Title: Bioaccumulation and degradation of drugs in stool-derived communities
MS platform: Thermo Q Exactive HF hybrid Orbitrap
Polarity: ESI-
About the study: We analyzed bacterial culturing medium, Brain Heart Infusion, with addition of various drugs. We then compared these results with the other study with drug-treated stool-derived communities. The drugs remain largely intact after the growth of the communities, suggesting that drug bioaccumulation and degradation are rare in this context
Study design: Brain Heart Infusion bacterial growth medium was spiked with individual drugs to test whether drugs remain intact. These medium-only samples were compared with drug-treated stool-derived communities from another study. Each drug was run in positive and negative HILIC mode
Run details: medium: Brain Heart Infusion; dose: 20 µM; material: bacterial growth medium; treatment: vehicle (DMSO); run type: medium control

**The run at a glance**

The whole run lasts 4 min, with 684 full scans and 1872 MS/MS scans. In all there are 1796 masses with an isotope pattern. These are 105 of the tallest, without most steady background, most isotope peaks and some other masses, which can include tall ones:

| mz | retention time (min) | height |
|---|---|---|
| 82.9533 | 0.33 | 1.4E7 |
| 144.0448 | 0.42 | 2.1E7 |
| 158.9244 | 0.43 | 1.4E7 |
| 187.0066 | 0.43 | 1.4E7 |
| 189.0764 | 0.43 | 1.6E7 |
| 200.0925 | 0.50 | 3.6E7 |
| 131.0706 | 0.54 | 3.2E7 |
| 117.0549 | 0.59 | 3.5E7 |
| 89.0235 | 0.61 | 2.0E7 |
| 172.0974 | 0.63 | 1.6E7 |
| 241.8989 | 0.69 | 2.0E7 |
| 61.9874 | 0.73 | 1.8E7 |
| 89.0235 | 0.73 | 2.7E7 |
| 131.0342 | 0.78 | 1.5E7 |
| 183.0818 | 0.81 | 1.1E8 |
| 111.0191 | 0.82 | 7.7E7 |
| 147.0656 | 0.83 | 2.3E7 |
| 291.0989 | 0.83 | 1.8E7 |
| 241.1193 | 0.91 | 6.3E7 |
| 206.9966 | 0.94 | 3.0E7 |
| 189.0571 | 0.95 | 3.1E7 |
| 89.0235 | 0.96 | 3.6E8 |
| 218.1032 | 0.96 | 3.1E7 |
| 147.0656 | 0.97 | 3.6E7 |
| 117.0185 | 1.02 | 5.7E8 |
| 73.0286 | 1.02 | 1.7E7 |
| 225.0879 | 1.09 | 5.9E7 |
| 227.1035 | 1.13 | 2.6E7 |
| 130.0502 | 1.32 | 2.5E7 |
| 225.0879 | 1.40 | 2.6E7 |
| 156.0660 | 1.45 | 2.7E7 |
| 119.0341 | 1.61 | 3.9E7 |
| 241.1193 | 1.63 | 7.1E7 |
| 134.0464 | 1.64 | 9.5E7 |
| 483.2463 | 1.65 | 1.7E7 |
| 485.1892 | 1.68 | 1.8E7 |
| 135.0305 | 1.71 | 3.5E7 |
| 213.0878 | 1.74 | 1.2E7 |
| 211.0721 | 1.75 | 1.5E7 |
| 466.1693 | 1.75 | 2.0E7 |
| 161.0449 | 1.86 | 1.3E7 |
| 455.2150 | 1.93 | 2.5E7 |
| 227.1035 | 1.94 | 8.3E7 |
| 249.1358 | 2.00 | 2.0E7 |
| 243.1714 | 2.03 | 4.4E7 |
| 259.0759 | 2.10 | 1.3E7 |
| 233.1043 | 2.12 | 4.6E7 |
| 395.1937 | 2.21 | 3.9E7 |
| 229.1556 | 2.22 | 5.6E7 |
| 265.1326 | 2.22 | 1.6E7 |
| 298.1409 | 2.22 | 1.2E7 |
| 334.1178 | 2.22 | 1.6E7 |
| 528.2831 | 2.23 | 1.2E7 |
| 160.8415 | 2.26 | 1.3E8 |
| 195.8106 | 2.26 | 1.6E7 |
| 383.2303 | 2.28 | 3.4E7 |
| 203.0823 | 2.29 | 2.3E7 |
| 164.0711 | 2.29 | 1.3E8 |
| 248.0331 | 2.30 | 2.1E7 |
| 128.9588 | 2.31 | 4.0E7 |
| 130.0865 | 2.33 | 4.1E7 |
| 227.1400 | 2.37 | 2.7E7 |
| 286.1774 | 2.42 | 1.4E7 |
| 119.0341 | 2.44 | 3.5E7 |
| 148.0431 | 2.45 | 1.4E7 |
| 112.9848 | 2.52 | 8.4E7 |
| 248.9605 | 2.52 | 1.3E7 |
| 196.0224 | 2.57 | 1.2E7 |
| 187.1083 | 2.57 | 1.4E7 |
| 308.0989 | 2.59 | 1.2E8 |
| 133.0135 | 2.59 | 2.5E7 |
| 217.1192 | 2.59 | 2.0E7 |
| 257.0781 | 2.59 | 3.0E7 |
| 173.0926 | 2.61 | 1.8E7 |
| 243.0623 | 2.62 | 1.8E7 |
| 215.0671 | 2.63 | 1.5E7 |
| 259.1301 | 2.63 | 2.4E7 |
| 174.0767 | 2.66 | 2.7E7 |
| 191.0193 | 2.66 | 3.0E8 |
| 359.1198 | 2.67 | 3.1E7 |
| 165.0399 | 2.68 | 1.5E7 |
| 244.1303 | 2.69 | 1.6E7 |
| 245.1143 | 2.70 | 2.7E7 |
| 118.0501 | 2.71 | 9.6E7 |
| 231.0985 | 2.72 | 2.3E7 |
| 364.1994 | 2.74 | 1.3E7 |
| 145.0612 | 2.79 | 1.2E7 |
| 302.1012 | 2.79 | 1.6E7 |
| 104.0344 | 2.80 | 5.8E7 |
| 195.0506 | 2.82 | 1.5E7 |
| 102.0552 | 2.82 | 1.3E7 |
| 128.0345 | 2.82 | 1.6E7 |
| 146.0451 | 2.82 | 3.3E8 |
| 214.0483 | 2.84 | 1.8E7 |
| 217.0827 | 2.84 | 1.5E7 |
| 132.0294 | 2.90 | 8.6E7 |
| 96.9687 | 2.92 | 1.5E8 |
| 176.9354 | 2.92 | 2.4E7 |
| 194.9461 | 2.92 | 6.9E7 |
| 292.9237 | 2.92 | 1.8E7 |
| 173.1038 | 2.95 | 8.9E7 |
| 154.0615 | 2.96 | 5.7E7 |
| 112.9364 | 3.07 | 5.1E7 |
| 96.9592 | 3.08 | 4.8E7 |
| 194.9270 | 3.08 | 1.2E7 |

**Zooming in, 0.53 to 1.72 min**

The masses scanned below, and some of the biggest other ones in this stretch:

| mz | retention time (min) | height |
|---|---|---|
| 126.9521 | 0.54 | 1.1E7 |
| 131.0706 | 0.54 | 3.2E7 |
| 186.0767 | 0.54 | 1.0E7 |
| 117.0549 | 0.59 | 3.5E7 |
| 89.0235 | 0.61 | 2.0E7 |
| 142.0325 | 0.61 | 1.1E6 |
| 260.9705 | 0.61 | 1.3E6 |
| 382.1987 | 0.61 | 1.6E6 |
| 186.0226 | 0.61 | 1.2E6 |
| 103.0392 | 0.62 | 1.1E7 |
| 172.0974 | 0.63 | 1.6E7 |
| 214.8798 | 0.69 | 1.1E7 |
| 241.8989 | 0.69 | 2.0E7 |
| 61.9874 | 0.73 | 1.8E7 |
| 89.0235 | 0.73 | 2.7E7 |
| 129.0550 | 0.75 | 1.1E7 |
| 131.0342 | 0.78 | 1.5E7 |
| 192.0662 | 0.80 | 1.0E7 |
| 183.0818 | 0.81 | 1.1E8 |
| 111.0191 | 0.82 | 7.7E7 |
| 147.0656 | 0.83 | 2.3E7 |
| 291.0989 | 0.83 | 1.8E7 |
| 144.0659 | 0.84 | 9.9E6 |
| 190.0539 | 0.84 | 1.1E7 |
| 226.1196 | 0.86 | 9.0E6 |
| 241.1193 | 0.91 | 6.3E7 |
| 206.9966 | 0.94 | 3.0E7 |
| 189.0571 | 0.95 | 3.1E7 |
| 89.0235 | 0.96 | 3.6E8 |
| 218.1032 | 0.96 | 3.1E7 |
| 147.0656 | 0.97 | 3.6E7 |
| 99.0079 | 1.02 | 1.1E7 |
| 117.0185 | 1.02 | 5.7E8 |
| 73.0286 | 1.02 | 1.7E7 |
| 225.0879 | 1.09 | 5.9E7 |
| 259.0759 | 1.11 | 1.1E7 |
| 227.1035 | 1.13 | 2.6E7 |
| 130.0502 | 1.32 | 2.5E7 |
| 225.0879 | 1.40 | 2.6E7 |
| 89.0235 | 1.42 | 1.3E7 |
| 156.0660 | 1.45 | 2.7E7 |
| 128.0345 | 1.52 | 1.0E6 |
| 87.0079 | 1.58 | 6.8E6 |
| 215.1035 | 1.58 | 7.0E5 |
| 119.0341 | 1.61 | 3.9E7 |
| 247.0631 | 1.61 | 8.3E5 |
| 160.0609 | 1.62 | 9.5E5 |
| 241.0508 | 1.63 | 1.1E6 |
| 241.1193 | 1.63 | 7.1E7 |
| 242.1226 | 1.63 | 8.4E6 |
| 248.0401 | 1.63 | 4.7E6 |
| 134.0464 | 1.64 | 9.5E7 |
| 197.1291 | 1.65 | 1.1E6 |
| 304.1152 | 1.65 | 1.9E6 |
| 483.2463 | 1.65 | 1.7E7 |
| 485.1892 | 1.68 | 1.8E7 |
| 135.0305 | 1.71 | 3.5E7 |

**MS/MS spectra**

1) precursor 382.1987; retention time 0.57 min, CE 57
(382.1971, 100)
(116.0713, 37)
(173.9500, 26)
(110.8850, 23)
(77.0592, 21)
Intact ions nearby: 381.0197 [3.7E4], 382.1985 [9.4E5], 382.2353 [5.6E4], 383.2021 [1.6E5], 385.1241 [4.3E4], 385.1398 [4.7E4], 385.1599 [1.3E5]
Likely formula C18H29N3O6 ([M-H]-, ion C18H28N3O6-). A better scan would help confirm this. Estimated probability 0.92.

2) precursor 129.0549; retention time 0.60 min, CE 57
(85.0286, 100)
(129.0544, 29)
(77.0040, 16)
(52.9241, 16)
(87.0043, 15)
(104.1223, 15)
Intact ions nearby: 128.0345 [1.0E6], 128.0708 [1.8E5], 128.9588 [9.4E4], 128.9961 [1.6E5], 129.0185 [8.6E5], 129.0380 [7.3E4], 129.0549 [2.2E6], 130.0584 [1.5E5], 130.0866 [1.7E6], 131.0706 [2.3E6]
Likely formula C6H10O3 ([M-H]-, ion C6H9O3-). Estimated probability 0.86.
Structure candidates for C6H10O3 [M-H]-, most likely first: 2-Oxohexanoic acid, CCCCC(=O)C(=O)O 29%; 4-methyl-2-oxopentanoic acid, CC(C)CC(=O)C(=O)O 5%; not listed 66%

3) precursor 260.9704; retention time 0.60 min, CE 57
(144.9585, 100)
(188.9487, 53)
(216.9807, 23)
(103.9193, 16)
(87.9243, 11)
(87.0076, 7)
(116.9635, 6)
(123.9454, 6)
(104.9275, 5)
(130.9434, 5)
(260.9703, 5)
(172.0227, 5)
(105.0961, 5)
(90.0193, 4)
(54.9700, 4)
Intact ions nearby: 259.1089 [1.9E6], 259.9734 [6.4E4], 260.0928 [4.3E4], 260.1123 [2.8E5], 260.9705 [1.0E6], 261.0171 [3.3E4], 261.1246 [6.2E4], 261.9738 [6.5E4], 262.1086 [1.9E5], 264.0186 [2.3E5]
Likely inorganic or metal-containing ion. Estimated probability 0.80.

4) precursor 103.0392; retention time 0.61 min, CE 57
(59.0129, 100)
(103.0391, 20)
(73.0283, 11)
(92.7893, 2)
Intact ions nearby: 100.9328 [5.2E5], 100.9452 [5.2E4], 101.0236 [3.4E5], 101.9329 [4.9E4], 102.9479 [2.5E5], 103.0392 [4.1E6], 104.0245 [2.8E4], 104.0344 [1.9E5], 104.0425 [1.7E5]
Mass differences fit CH2O to 73.0283. Ion formula C4H7O3-; adduct and structure open. Estimated probability 1.00.

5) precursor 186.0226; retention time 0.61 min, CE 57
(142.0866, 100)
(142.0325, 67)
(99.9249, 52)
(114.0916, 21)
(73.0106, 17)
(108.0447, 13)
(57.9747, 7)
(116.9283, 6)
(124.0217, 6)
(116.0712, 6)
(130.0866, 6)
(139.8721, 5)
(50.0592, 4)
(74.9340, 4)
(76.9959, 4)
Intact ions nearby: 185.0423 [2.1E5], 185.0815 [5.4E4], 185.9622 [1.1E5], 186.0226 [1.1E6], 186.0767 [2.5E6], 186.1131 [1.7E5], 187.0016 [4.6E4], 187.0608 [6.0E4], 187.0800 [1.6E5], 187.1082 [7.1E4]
Mass differences fit CO2 to 142.0325. Tentative composition C7H8NO3S-. Some main peaks are unassigned, so the spectrum may be mixed. The spectrum may be mixed.

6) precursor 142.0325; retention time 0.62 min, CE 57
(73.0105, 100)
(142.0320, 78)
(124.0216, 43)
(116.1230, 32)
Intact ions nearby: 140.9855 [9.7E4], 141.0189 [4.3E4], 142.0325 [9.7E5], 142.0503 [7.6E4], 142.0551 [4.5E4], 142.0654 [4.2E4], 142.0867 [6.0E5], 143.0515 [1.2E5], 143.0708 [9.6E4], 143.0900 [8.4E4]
Mass differences fit H2O to 124.0216. Tentative composition C6H8NOS-. Estimated probability 0.66.

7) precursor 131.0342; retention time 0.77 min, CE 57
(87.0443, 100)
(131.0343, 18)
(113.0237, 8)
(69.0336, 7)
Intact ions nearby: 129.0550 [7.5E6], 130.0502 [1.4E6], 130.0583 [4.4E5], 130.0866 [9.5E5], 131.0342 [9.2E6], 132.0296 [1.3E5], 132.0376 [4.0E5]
Ion formula C5H7O4-; adduct and structure open. Estimated probability 1.00.

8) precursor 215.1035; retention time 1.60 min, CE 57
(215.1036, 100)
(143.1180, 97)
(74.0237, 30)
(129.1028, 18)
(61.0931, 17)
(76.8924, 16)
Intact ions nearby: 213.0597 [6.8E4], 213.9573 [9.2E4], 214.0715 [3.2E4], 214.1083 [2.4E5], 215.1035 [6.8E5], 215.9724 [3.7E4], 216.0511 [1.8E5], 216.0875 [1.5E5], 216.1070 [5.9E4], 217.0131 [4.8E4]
Mass differences fit C3H2O3 to 129.1028. Likely formula C9H16N2O4 ([M-H]-, ion C9H15N2O4-). Estimated probability 0.79. Class: Carboxylic acids and derivatives.

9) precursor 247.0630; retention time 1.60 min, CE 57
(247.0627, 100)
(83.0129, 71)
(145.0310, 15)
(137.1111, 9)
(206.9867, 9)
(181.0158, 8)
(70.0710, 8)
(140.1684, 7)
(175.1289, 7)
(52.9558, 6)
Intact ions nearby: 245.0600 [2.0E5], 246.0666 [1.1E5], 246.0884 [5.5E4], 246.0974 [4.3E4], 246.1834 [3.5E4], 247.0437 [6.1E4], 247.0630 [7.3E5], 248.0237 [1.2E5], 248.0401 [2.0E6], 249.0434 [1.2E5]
Formula candidates: C10H15O5S- 0.31. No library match.

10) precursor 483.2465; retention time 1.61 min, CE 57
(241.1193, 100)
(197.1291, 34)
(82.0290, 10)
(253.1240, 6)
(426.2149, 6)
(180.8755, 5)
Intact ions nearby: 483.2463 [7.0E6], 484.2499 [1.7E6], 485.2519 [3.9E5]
Tentative composition C22H35N4O8-. Estimated probability 0.60.

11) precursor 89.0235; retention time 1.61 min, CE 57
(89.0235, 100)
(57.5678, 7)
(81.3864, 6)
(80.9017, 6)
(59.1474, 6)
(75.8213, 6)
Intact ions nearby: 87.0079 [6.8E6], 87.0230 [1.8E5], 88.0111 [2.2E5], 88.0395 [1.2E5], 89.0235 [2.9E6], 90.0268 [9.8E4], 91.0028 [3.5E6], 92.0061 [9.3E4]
Ion formula C3H5O3-; adduct and structure open. A better scan would help confirm this.

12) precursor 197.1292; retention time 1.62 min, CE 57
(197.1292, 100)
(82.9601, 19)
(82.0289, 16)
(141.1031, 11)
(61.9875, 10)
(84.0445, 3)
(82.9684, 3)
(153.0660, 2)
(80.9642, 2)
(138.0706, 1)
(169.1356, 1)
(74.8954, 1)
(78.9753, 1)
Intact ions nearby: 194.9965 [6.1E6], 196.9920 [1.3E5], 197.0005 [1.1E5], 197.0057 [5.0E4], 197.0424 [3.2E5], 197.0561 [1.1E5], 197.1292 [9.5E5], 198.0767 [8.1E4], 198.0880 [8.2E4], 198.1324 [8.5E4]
Elutes with scan 10, which has this ion among its fragments, so it may be a piece formed before the scan. From this scan alone: Ion formula C10H17N2O2-; adduct and structure open.

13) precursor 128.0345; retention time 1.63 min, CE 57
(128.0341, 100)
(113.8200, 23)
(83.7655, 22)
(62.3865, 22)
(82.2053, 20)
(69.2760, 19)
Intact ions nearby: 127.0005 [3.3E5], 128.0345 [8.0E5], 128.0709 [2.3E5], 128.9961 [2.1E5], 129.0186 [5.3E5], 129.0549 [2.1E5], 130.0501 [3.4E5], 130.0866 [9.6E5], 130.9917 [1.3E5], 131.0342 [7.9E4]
Tentative composition C5H6NO3-. A better scan would help confirm this. Some main peaks are unassigned, so the spectrum may be mixed.

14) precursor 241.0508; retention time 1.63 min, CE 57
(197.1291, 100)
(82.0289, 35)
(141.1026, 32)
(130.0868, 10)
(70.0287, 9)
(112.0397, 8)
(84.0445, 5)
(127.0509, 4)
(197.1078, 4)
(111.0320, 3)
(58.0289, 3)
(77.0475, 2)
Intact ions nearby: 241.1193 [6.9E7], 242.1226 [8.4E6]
No confident formula. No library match. The spectrum may be mixed.

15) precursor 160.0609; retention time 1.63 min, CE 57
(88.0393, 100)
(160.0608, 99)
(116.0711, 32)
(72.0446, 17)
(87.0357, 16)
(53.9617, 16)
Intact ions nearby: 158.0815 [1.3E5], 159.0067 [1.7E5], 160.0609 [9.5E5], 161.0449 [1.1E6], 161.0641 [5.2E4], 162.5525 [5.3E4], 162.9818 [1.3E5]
Mass differences fit CO2 to 116.0711. [M-H]- of C6H11NO4, probably 2-(2-hydroxypropanoylamino)propanoic acid, CC(O)C(=O)NC(C)C(=O)O. Estimated probability 0.72. Class: Carboxylic acids and derivatives.
Structure candidates for C6H11NO4 [M-H]-, most likely first: 2-(2-hydroxypropanoylamino)propanoic acid, CC(O)C(=O)NC(C)C(=O)O 72%; not listed 28%

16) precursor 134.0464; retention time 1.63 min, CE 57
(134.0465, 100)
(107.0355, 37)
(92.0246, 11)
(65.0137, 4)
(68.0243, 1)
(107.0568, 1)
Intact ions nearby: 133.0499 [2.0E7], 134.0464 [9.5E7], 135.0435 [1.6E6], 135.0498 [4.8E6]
Mass differences fit HCN to 107.0355. Tentatively Adenine, Nc1nc[nH]c2ncnc1-2 (C5H5N5, [M-H]-). A better scan would help confirm this. Estimated probability 0.61.
Structure candidates for C5H5N5 [M-H]-, most likely first: Adenine, Nc1nc[nH]c2ncnc1-2 61%; not listed 39%

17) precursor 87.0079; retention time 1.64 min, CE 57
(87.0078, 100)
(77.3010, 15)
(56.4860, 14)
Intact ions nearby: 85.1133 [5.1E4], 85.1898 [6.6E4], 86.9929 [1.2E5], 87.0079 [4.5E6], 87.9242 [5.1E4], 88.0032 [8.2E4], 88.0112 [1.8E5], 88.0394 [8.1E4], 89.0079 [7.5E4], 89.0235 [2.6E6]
Ion formula C3H3O3-; adduct and structure open. May be an in-source fragment.

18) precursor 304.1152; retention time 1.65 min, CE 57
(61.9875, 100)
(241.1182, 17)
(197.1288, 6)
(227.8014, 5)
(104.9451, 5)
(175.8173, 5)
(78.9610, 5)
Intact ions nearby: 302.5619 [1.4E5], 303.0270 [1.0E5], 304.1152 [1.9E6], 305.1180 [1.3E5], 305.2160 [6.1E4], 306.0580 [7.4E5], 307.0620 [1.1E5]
Tentative composition C11H18N3O7-. Estimated probability 0.70. Class: Carboxylic acids and derivatives.

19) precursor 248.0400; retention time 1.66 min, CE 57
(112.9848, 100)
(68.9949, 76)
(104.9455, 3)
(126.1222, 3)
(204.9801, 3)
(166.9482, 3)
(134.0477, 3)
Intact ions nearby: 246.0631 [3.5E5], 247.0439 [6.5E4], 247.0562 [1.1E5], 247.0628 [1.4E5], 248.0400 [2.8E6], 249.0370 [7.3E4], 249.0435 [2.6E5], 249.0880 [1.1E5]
Elutes with scan 16, and together they fit one molecule, C5H5N5, as [M-H]- there and [M+CF3COO]- here. [M+CF3COO]- of C5H5N5, probably Adenine, Nc1nc[nH]c2ncnc1-2. This ion alone may not settle the call. Estimated probability 0.88.

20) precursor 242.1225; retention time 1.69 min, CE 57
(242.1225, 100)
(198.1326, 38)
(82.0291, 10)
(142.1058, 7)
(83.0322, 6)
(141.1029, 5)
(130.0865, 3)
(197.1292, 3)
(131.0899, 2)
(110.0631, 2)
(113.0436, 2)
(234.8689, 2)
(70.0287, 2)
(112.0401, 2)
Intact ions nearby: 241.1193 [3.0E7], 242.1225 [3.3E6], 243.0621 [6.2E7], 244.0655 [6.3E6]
Mass differences fit CO2 to 198.1326. Ion formula C11H17N2O4-; adduct and structure open. The selected precursor is its M+1 isotope peak.

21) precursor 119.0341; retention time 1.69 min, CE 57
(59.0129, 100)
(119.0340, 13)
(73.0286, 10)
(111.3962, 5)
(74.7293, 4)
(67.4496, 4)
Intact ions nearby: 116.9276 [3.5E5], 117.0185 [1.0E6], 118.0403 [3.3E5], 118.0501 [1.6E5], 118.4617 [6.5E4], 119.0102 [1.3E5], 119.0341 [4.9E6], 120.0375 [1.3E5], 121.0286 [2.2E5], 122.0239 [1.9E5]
Mass differences fit CH2O2 to 73.0286, C2H4O2 to 59.0129. Ion formula C4H7O4-; adduct and structure open. A better scan would help confirm this. Estimated probability 0.95.

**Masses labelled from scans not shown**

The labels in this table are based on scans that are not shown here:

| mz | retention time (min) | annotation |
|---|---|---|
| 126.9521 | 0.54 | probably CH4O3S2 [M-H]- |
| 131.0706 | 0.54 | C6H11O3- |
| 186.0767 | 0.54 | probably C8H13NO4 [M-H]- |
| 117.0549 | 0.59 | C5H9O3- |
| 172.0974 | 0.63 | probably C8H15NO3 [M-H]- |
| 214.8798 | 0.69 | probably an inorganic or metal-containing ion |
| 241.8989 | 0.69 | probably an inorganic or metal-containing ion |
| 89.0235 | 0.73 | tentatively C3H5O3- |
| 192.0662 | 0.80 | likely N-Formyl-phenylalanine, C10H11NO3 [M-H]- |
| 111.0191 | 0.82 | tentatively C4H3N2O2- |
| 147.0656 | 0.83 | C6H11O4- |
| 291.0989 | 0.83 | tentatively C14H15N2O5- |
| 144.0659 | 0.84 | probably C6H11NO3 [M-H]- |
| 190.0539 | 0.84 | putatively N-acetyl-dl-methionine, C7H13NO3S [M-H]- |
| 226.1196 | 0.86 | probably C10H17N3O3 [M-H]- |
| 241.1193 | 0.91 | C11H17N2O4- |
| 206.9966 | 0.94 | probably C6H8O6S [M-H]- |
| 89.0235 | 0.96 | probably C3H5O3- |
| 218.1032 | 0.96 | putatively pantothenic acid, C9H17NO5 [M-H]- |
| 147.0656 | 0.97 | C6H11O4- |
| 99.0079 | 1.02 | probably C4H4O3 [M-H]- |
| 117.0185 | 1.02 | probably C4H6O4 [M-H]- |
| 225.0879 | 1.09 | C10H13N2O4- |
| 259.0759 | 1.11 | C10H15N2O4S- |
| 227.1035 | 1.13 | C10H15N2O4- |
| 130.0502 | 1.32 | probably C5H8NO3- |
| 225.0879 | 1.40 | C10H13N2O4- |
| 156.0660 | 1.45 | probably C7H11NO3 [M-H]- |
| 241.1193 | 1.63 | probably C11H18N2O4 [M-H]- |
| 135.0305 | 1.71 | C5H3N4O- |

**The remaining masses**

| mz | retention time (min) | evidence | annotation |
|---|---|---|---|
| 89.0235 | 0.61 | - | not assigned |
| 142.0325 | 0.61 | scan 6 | tentatively C6H8NOS- |
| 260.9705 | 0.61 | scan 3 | probably an inorganic or metal-containing ion |
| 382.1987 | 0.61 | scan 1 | probably C18H29N3O6 [M-H]- |
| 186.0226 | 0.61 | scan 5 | tentatively C7H8NO3S- (the spectrum may be mixed) |
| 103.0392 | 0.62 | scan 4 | C4H7O3- |
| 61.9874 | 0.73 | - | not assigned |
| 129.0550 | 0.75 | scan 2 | probably C6H10O3 [M-H]- |
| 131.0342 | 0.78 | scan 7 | C5H7O4- |
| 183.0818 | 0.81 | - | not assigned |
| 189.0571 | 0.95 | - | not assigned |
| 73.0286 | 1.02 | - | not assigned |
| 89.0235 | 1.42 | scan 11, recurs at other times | probably C3H5O3- (perhaps background, or a peak's tail) |
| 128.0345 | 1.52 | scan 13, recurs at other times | tentatively C5H6NO3- (the spectrum may be mixed) (perhaps background, or a peak's tail) |
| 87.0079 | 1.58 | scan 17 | probably C3H3O3- |
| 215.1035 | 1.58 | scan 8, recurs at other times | probably C9H16N2O4 [M-H]- (perhaps background, or a peak's tail) |
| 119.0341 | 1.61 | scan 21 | probably C4H7O4- |
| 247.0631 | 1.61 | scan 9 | not assigned |
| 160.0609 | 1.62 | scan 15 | likely 2-(2-hydroxypropanoylamino)propanoic acid, C6H11NO4 [M-H]- |
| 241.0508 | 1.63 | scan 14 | not assigned |
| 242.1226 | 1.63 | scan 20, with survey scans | probably an isotope peak of 241.1193 |
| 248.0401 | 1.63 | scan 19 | likely Adenine, C5H5N5 [M+CF3COO]- |
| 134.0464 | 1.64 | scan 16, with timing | probably [M-H]- of the molecule that gives 248.0401 (likely Adenine) |
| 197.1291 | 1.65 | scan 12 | probably C10H17N2O2- |
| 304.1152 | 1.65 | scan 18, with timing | probably [M+NO3]- of the molecule that gives 241.1193 (C11H18N2O4) |
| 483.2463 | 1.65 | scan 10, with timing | probably [2M-H]- of the molecule that gives 241.1193 (C11H18N2O4) |
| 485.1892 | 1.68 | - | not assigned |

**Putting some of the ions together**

- At 1.63 min, 2 masses probably come from one molecule, likely Adenine (C5H5N5): 248.0401 [M+CF3COO]- and 134.0464 [M-H]-.
- At 1.63 min, 3 masses probably come from one molecule, C11H18N2O4: 241.1193 [M-H]-, 304.1152 [M+NO3]- and 483.2463 [2M-H]-.